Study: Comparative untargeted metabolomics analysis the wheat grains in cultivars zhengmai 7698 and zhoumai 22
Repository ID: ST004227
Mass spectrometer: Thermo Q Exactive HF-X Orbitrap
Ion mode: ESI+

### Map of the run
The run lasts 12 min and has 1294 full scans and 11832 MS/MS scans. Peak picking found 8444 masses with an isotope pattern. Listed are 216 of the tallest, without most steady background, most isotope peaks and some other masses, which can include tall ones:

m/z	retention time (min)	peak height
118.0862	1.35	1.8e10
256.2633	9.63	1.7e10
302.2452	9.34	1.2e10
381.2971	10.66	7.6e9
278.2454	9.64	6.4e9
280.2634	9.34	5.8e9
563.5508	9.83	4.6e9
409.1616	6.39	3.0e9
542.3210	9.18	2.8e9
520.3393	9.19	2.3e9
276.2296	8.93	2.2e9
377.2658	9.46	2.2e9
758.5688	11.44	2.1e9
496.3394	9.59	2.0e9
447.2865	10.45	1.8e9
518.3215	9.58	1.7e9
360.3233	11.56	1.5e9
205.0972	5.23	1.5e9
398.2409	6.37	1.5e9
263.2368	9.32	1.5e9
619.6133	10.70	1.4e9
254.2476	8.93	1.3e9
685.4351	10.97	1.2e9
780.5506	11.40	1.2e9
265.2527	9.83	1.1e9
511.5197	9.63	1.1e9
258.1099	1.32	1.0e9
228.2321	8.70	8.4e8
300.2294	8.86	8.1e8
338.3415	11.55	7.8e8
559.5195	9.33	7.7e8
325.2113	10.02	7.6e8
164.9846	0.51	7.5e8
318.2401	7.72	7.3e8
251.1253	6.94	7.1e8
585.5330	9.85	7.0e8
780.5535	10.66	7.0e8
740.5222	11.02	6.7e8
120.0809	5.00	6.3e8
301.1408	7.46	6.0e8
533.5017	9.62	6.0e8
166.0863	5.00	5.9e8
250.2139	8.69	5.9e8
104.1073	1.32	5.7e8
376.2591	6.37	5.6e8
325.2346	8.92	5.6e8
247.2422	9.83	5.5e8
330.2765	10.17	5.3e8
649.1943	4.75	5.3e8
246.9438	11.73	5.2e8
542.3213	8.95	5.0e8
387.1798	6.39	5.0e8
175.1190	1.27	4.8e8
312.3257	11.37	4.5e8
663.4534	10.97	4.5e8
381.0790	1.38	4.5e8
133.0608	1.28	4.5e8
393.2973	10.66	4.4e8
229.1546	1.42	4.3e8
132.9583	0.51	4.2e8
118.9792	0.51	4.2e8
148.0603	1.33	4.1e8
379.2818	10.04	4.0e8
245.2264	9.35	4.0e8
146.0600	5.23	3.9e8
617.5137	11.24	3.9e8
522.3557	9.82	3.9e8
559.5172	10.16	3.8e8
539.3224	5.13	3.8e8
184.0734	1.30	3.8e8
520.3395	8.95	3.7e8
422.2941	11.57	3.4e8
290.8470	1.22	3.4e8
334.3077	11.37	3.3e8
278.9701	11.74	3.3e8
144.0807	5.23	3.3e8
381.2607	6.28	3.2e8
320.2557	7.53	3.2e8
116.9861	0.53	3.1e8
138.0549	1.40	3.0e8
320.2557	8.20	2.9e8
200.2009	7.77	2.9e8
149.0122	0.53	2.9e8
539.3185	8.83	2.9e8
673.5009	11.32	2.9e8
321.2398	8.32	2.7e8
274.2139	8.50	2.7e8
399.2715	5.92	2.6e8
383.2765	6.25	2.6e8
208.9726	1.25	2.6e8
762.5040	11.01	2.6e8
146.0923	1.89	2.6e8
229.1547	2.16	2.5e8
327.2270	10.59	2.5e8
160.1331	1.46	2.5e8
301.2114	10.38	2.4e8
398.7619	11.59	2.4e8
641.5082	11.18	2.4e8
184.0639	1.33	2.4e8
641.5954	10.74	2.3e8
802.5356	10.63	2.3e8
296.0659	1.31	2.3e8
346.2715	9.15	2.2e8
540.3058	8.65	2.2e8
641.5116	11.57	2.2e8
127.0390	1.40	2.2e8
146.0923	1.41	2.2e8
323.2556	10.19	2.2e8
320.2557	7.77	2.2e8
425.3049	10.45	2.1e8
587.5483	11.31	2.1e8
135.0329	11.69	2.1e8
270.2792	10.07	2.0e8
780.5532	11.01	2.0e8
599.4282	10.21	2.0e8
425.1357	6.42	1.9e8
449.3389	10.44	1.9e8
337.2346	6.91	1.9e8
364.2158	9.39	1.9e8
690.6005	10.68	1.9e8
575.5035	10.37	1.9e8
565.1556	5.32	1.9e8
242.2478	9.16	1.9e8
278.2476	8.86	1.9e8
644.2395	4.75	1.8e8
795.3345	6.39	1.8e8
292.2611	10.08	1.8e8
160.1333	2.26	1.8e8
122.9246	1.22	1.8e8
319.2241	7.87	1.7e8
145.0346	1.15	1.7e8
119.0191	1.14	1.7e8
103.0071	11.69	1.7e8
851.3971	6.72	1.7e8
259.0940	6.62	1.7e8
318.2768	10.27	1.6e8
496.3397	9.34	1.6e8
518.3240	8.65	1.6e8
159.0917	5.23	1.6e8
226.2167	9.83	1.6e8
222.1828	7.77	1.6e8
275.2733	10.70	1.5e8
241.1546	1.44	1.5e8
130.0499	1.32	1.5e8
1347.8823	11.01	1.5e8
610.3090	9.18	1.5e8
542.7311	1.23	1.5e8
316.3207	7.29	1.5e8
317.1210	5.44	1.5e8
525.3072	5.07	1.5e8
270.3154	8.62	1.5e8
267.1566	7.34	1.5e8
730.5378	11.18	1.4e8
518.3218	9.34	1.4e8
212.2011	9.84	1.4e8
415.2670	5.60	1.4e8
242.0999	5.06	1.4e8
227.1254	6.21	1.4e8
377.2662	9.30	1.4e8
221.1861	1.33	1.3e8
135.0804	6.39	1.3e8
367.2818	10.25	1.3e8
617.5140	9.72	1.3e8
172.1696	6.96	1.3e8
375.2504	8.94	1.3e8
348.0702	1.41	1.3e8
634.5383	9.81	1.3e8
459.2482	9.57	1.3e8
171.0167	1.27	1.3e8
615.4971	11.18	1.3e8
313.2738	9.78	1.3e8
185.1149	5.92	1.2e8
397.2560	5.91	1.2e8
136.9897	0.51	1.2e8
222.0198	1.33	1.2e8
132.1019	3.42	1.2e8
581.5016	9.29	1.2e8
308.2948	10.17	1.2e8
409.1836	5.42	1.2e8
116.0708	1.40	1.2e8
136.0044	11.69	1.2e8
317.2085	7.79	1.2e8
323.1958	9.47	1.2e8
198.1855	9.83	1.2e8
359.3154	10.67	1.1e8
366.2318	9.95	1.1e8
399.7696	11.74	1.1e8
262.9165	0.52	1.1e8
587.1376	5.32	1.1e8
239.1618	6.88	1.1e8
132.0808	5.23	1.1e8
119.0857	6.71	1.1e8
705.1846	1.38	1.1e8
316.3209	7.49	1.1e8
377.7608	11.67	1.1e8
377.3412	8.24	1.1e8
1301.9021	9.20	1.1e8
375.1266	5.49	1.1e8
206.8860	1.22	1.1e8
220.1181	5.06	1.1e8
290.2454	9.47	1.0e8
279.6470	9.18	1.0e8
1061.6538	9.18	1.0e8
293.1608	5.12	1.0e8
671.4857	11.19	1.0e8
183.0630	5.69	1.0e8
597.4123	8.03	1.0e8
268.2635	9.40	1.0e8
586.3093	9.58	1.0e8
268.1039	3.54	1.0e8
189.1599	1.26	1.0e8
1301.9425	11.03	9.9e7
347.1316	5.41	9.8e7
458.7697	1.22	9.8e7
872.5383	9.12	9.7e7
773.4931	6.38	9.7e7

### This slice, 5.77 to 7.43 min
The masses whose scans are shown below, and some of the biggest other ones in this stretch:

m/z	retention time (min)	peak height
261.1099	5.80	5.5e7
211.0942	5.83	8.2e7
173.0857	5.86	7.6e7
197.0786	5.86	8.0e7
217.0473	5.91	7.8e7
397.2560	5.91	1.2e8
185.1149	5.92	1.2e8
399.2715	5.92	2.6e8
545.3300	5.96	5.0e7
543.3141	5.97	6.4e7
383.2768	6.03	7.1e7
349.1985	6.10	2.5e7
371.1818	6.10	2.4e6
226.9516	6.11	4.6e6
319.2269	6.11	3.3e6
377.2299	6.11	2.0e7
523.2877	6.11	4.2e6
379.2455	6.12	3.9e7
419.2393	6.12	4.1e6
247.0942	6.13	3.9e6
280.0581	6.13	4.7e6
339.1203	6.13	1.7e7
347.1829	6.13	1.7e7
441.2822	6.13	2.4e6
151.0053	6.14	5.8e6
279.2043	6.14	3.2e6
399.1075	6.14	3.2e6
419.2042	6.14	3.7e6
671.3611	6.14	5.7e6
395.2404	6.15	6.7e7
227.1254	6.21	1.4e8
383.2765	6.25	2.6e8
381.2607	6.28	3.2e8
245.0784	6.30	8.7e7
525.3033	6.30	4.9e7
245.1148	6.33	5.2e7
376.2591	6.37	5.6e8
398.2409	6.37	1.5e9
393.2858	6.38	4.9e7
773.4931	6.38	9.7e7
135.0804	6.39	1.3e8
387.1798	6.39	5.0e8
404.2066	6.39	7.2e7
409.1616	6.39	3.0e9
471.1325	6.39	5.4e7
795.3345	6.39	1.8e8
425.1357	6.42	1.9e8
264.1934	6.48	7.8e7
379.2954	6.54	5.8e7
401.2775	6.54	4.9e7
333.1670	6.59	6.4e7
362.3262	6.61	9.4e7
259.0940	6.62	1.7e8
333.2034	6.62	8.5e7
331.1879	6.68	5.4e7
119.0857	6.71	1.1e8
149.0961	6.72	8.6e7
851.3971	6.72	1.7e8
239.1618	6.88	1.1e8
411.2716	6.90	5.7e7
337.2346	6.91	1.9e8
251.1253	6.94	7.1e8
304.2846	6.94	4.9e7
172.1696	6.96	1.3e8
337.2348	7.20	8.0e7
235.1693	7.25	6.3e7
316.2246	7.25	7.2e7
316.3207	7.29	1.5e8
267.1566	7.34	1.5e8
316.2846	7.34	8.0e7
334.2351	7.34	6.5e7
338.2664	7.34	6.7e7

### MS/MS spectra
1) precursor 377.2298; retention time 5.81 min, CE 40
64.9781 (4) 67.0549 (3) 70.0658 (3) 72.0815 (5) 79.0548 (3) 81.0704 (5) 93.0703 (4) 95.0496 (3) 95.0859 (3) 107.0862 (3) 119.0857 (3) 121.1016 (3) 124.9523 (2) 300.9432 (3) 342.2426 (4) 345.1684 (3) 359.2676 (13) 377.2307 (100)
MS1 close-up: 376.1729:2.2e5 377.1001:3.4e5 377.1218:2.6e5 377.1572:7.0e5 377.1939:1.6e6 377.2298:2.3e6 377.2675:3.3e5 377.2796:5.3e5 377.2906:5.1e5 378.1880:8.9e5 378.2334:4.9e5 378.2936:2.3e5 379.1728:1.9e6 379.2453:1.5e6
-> By mass alone: 95.0496 C6H7O+, 93.0703 C7H9+, 81.0704 C6H9+, 72.0815 C4H10N+, 67.0549 C5H7+. No formula scored well. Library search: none. The spectrum may be mixed.

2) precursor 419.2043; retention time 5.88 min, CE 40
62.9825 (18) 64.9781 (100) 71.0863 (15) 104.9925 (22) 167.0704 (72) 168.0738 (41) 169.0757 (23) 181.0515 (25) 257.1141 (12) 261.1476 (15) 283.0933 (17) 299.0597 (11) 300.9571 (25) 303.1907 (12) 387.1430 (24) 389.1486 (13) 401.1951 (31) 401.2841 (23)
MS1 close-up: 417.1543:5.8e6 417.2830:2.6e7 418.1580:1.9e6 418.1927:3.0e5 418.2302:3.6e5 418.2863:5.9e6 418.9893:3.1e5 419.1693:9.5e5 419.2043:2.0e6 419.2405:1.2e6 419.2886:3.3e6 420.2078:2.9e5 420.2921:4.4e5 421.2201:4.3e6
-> Precursor loses H2O to 401.1951. Composition C21H32NaO7+; not identified further. This ion alone may not settle the call. The spectrum may be mixed.

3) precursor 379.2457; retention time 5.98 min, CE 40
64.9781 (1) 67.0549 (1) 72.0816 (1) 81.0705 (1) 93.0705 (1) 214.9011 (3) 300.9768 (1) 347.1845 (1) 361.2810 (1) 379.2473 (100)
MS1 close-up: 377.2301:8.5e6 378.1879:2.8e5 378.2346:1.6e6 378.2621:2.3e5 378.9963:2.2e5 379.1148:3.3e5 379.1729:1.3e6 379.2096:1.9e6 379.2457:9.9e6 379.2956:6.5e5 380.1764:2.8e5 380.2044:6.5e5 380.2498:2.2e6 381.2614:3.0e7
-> Best ion formula, uncertain: C20H36NaO5+. This ion alone may not settle the call.

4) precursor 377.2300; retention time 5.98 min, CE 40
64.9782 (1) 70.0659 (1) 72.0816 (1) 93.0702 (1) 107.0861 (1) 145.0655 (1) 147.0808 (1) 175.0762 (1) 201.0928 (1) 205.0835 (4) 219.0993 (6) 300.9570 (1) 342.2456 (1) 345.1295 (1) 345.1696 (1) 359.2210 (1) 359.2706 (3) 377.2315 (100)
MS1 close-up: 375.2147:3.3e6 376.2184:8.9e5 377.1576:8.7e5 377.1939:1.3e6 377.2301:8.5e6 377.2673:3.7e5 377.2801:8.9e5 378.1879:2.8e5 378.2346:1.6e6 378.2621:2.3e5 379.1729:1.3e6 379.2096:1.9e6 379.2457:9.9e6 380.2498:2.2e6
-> Precursor loses H2O to 359.2210. By mass alone: 107.0861 C8H11+, 93.0702 C7H9+, 72.0816 C4H10N+, 70.0659 C4H8N+. No formula scored well. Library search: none.

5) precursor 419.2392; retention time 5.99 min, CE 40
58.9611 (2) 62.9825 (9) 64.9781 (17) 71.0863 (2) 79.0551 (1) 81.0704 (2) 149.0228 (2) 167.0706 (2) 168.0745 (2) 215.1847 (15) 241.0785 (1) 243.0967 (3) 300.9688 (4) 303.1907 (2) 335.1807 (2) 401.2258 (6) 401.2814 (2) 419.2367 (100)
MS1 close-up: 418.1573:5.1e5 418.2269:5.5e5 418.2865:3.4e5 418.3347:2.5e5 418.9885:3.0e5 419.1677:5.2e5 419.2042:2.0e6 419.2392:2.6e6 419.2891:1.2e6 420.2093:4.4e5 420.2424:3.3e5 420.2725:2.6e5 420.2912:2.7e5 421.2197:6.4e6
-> By mass alone: 81.0704 C6H9+, 79.0551 C6H7+, 71.0863 C5H11+. No formula scored well. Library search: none. The spectrum may be mixed.

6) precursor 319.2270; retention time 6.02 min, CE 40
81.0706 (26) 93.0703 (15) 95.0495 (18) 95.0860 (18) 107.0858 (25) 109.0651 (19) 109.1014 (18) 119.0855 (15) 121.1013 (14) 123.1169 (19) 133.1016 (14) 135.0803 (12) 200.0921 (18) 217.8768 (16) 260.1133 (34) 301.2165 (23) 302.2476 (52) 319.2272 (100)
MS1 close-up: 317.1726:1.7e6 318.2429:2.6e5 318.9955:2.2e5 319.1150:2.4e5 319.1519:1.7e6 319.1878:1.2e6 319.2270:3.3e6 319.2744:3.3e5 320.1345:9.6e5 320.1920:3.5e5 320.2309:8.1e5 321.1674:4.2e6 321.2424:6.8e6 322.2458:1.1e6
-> Precursor loses H2O to 301.2165. Composition C20H31O3+; not identified further. Confidence 1.00. The spectrum may be mixed.

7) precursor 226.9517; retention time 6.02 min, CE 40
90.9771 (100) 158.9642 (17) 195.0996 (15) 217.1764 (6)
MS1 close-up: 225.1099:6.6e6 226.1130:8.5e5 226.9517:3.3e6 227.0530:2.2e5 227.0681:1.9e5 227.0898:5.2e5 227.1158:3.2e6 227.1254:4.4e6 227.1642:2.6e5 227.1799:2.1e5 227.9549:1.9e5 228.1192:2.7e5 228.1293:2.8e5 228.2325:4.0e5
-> Likely salt cluster ion. Confidence 0.97. The spectrum may be mixed.

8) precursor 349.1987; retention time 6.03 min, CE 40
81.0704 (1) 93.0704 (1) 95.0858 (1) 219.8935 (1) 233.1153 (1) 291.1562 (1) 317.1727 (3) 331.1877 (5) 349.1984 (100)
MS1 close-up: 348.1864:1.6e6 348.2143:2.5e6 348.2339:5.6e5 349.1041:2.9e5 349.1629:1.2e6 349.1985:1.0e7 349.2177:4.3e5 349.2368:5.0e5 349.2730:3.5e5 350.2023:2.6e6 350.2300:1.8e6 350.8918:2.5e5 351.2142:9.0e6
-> Precursor loses CH4O to 317.1727. Best ion formula, uncertain: C18H30NaO5+. Confidence 0.83.
Structure candidates for C18H30O5 [M+Na]+, most likely first:
- 2,3-Dinor-PGE1, CCCCCC(O)C=CC1C(O)CC(=O)C1CCCCC(=O)O: 0.13
- other: 0.87

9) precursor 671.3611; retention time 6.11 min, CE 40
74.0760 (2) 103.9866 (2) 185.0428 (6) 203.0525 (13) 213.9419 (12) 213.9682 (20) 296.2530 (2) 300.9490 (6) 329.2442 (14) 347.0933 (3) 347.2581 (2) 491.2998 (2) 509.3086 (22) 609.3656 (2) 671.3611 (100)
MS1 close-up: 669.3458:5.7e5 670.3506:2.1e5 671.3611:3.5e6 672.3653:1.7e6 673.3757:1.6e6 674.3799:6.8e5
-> Precursor loses C6H10O5 to 509.3086, C6H12O6 to 491.2998, C12H20O10 to 347.2581. Likely formula C32H56O13 ([M+Na]+, ion C32H56NaO13+).

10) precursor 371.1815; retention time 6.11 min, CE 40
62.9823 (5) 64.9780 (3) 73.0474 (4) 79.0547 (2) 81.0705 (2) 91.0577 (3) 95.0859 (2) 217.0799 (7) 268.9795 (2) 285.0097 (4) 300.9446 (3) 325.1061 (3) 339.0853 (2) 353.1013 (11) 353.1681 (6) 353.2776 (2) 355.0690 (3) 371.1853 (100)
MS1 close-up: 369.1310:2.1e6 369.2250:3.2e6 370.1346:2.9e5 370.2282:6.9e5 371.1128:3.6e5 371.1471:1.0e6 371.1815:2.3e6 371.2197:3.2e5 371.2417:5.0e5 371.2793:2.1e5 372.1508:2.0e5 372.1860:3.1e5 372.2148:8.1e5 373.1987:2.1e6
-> By mass alone: 95.0859 C7H11+, 81.0705 C6H9+, 79.0547 C6H7+. No formula scored well. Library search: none. The spectrum may be mixed.

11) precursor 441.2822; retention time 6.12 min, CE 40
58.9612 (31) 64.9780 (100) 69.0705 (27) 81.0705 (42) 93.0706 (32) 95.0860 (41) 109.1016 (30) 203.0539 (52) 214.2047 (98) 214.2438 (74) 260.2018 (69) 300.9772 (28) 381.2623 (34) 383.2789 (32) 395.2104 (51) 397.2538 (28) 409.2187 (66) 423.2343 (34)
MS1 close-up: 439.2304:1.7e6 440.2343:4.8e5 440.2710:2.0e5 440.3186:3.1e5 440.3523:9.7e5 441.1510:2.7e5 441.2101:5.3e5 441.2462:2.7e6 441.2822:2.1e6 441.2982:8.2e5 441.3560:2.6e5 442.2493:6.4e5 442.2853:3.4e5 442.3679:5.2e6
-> Precursor loses C2H4O2 to 381.2623. By mass alone: 109.1016 C8H13+, 95.0860 C7H11+, 93.0706 C7H9+, 81.0705 C6H9+, 69.0705 C5H9+. No formula scored well. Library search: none. The spectrum may be mixed.

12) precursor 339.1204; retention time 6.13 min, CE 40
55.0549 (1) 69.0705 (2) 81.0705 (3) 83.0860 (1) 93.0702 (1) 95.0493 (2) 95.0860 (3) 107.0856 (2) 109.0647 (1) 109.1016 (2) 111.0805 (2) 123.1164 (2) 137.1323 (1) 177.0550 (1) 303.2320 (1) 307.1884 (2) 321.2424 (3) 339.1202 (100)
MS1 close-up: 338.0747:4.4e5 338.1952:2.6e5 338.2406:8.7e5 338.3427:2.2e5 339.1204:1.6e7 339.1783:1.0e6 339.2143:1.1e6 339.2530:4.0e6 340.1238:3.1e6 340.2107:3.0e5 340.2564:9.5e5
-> Likely formula C18H20O5 ([M+Na]+, ion C18H20NaO5+). Confidence 0.80.

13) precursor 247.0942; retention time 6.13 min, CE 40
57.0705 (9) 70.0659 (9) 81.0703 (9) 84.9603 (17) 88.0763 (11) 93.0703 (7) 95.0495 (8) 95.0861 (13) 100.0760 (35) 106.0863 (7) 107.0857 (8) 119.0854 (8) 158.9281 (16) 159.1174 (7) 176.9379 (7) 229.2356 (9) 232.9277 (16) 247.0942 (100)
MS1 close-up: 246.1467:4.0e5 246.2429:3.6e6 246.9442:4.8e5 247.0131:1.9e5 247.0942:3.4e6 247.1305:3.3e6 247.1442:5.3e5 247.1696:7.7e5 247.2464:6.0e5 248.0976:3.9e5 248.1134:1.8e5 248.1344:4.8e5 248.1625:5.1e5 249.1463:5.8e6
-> By mass alone: 100.0760 C5H10NO+, 95.0861 C7H11+, 88.0763 C4H10NO+, 70.0659 C4H8N+, 57.0705 C4H9+. Often a marker: 70.0659 (proline immonium); isomers are possible. No formula scored well. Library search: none. The spectrum may be mixed.

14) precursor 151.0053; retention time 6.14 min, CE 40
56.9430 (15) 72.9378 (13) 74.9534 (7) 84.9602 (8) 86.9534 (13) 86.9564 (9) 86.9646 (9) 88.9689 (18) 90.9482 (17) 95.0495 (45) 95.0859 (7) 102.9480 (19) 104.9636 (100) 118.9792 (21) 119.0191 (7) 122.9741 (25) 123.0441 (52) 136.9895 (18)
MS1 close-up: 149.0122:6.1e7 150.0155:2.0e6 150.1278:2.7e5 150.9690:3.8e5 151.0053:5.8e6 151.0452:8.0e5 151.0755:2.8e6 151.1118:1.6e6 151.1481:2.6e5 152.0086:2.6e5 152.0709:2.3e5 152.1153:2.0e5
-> Likely inorganic or metal-containing ion. Confidence 0.80. The spectrum may be mixed.

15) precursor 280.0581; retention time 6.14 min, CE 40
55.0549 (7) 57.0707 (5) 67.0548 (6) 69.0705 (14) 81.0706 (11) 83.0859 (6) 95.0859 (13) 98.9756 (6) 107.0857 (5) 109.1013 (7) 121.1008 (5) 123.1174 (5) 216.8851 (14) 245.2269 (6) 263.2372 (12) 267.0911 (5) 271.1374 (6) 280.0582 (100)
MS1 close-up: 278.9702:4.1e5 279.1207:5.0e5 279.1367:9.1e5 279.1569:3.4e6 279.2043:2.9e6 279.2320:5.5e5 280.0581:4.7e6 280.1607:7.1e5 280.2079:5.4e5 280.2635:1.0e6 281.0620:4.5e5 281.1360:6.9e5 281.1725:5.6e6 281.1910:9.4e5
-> By mass alone: 95.0859 C7H11+, 81.0706 C6H9+, 69.0705 C5H9+, 67.0548 C5H7+, 55.0549 C4H7+. No formula scored well. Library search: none.

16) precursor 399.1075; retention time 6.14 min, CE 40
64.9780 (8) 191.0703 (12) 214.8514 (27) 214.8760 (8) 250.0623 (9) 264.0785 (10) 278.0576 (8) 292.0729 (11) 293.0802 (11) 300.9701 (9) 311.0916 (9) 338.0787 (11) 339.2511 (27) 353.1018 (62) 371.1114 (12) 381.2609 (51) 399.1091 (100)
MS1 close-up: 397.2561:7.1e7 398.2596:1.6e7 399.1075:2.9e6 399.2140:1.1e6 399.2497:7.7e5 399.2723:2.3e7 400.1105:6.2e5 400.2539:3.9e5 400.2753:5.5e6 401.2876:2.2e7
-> Precursor loses CH2O2 to 353.1018. Likely formula C21H18O8 ([M+H]+, ion C21H19O8+). The spectrum may be mixed.

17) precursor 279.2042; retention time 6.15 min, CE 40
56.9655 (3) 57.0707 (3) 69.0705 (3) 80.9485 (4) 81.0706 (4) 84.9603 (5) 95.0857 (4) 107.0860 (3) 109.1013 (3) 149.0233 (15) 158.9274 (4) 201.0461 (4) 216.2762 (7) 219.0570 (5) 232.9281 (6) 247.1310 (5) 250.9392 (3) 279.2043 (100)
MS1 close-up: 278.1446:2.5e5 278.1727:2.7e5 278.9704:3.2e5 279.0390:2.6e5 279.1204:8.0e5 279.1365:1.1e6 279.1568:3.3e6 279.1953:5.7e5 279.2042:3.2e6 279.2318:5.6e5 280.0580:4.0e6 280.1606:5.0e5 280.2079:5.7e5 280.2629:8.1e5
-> By mass alone: 109.1013 C8H13+, 95.0857 C7H11+, 81.0706 C6H9+, 69.0705 C5H9+, 57.0707 C4H9+. No formula scored well. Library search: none. The spectrum may be mixed.

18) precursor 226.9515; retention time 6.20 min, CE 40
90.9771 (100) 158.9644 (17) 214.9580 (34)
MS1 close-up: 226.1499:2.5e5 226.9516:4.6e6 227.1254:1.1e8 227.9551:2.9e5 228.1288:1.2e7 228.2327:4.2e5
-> Likely salt cluster ion. A better scan would help confirm this. Confidence 0.95. The spectrum may be mixed.

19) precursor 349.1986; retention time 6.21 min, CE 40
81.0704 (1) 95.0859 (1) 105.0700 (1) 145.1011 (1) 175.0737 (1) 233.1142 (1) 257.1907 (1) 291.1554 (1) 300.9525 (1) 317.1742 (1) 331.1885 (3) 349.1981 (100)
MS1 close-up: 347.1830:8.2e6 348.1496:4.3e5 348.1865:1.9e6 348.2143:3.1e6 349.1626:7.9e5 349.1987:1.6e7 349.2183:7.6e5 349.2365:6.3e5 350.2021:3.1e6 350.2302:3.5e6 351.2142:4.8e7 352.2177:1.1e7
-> Precursor loses H2O to 331.1885, CH4O to 317.1742. Best ion formula, uncertain: C18H30NaO5+. Confidence 0.78.
Structure candidates for C18H30O5 [M+Na]+, most likely first:
- 9-epi-9-E1t-PhytoP, CCC1C(O)CC(=O)C1C=CC(O)CCCCCCCC(=O)O: 0.05
- CCCCCC(O)C=CC1C(=O)CC(O)C1CCCCC(=O)O: 0.03
- CCC1C(=O)CC(O)C1C=CC(O)CCCCCCCC(=O)O: 0.03
- other: 0.89

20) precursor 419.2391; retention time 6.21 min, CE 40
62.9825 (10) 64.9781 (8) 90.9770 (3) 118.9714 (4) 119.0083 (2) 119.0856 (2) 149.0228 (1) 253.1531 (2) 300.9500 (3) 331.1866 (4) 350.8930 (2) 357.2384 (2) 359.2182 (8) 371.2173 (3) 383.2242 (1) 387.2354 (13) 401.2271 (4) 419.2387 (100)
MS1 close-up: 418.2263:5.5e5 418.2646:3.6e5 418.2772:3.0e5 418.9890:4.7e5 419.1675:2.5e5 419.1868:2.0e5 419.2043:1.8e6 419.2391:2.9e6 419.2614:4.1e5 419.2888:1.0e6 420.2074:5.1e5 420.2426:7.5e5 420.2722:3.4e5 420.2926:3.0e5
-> Precursor loses C2H4O2 to 359.2182. By mass alone: 119.0856 C9H11+. No formula scored well. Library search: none. The spectrum may be mixed.

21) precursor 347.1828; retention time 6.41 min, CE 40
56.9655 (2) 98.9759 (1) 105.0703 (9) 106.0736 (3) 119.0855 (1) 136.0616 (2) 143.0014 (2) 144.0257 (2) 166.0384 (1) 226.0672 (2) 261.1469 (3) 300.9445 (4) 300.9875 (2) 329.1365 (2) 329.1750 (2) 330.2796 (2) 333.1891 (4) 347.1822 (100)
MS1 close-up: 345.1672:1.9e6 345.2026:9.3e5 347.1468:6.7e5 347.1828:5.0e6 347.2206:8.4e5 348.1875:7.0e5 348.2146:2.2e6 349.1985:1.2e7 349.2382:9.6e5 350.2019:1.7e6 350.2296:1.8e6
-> Best ion formula, uncertain: C18H28NaO5+. This ion alone may not settle the call.

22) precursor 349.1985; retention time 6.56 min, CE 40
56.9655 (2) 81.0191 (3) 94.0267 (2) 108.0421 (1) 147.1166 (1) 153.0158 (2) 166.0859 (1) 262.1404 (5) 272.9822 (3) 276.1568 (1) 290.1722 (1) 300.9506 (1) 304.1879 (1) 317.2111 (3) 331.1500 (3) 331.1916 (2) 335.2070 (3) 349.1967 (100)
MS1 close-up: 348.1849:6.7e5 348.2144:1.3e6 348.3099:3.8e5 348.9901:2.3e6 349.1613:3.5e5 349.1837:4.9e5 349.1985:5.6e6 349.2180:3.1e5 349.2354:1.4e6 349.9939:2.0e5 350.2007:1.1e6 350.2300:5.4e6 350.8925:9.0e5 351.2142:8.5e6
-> By mass alone: 147.1166 C11H15+. No formula scored well. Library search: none.

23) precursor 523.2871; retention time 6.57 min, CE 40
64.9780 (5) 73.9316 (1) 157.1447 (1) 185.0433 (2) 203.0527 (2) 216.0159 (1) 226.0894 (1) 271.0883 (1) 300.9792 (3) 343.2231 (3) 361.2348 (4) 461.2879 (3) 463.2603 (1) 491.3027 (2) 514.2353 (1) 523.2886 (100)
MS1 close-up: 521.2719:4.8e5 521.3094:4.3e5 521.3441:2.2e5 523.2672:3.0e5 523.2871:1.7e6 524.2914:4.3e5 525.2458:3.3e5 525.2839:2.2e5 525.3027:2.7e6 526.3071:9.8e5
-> Precursor loses C6H10O5 to 361.2348, C6H12O6 to 343.2231. Best ion formula, uncertain: C26H44NaO9+.

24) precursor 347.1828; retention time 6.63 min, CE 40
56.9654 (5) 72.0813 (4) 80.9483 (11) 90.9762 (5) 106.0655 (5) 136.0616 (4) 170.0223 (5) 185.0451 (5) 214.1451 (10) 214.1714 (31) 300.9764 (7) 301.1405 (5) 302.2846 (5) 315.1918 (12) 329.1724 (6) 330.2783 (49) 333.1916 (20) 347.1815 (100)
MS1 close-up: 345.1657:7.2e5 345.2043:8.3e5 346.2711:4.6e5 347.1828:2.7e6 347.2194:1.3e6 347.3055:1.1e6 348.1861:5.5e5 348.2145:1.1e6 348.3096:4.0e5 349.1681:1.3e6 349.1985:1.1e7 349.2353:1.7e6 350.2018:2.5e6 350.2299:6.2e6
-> Precursor loses H2O to 329.1724, C2H6O to 301.1405. By mass alone: 106.0655 C7H8N+, 72.0813 C4H10N+. No formula scored well. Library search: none.

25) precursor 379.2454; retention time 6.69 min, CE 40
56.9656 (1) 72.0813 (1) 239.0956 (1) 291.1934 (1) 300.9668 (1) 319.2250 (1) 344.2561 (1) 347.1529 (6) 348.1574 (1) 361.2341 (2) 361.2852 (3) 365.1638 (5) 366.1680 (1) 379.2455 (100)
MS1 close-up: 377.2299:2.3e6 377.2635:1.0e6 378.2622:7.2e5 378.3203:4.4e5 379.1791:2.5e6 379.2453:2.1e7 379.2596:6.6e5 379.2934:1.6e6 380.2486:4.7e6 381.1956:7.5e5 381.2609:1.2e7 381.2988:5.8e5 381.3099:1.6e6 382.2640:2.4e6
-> Precursor loses C2H4O2 to 319.2250. Best ion formula, uncertain: C20H36NaO5+. A better scan would help confirm this.

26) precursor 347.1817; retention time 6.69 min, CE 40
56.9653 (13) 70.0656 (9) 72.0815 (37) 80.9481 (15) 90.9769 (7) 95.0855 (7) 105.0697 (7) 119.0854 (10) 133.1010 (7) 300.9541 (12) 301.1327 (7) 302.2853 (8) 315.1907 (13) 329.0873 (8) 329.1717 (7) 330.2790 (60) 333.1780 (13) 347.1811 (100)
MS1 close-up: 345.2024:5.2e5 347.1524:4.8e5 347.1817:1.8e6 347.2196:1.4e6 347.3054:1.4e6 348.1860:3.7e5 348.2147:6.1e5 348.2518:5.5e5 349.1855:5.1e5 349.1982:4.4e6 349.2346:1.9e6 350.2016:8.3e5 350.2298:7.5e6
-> By mass alone: 133.1010 C10H13+, 119.0854 C9H11+, 95.0855 C7H11+, 72.0815 C4H10N+, 70.0656 C4H8N+. Often a marker: 70.0656 (proline immonium); isomers are possible. No formula scored well. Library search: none. The spectrum may be mixed.

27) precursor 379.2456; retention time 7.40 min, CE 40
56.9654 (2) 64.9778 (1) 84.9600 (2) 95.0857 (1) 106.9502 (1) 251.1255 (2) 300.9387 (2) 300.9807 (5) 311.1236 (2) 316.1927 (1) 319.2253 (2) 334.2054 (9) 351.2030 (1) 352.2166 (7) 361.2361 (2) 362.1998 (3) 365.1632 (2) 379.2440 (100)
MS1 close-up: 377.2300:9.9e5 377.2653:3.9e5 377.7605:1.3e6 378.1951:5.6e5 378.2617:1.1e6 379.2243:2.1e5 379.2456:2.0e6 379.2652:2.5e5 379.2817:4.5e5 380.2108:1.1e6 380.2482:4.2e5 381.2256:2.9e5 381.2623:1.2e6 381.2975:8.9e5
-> Precursor loses H2O to 361.2361, C2H4O2 to 319.2253. By mass alone: 95.0857 C7H11+. No formula scored well. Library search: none.

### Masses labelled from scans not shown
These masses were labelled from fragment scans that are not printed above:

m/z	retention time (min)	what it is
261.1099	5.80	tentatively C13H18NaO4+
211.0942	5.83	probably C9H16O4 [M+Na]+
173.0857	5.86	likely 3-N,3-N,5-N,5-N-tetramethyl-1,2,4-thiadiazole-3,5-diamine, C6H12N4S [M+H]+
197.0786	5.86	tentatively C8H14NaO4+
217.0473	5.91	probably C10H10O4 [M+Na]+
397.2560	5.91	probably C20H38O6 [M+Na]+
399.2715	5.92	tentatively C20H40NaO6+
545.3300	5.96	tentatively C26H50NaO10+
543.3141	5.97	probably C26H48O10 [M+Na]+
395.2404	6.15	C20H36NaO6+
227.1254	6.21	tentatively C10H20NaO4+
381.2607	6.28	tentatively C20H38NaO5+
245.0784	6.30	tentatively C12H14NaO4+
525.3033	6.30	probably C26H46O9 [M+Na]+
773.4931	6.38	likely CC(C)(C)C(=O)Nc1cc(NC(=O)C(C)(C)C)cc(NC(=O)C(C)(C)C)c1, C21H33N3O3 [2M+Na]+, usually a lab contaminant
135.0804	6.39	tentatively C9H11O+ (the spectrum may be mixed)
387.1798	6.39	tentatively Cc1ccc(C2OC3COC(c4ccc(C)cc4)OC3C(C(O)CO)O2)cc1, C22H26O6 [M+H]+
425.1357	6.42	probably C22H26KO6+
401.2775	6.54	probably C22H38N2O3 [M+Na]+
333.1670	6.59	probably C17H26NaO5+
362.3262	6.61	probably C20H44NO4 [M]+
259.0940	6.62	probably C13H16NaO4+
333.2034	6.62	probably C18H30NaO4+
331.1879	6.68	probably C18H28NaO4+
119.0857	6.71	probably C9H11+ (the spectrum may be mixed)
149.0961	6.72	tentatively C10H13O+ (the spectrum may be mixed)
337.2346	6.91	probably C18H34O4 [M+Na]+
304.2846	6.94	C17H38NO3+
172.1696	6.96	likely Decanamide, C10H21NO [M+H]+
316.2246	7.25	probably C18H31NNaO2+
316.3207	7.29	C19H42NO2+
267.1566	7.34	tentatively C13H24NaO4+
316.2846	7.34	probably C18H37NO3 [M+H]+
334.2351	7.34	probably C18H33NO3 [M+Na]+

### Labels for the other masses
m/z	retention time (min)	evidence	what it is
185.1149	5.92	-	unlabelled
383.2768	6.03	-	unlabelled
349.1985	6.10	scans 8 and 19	tentatively C18H30NaO5+
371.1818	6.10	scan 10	unlabelled
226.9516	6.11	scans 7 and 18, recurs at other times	probably a salt cluster ion (perhaps background, or a peak's tail)
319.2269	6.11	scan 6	C20H31O3+ (the spectrum may be mixed)
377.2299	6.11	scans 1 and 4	unlabelled
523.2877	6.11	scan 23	tentatively C26H44NaO9+
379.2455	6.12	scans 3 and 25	tentatively C20H36NaO5+
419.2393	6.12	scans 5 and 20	unlabelled
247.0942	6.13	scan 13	unlabelled
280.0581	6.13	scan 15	unlabelled
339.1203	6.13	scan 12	probably C18H20O5 [M+Na]+
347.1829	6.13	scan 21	tentatively C18H28NaO5+
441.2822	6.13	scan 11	unlabelled
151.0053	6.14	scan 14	probably an inorganic or metal-containing ion
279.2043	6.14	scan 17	unlabelled
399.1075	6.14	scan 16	probably C21H18O8 [M+H]+ (the spectrum may be mixed)
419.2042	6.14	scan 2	probably C21H32NaO7+ (the spectrum may be mixed)
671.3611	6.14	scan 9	probably C32H56O13 [M+Na]+
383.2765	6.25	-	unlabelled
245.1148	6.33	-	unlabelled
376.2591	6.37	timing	probably [M+H]+ of the molecule that gives 773.4931 (C21H33N3O3), usually a lab contaminant
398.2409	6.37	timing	probably [M+Na]+ of the molecule that gives 773.4931 (C21H33N3O3), usually a lab contaminant
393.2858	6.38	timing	probably [M+NH4]+ of the molecule that gives 773.4931 (C21H33N3O3), usually a lab contaminant
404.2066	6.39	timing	probably [M+NH4]+ of the molecule that gives 387.1798 (C22H26O6)
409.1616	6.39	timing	probably [M+Na]+ of the molecule that gives 387.1798 (C22H26O6)
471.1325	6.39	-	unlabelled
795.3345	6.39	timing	probably [2M+Na]+ of the molecule that gives 387.1798 (C22H26O6)
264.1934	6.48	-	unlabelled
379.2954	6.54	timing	probably [M+H]+ of the molecule that gives 401.2775 (C22H38N2O3)
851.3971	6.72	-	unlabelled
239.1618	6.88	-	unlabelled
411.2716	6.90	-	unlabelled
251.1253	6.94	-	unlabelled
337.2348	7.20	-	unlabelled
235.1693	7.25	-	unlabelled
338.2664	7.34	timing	probably [M+Na]+ of the molecule that gives 316.2846 (C18H37NO3)

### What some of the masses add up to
- At 6.38 min, 4 masses probably come from one molecule, likely CC(C)(C)C(=O)Nc1cc(NC(=O)C(C)(C)C)cc(NC(=O)C(C)(C)C)c1 (C21H33N3O3), usually a lab contaminant: 773.4931 [2M+Na]+, 376.2591 [M+H]+, 398.2409 [M+Na]+ and 393.2858 [M+NH4]+.
- At 6.39 min, 4 masses probably come from one molecule, tentatively Cc1ccc(C2OC3COC(c4ccc(C)cc4)OC3C(C(O)CO)O2)cc1 (C22H26O6): 387.1798 [M+H]+, 409.1616 [M+Na]+, 404.2066 [M+NH4]+ and 795.3345 [2M+Na]+.
- At 6.54 min, 2 masses probably come from one molecule, C22H38N2O3: 401.2775 [M+Na]+ and 379.2954 [M+H]+.
- At 7.34 min, 2 masses probably come from one molecule, C18H37NO3: 316.2846 [M+H]+ and 338.2664 [M+Na]+.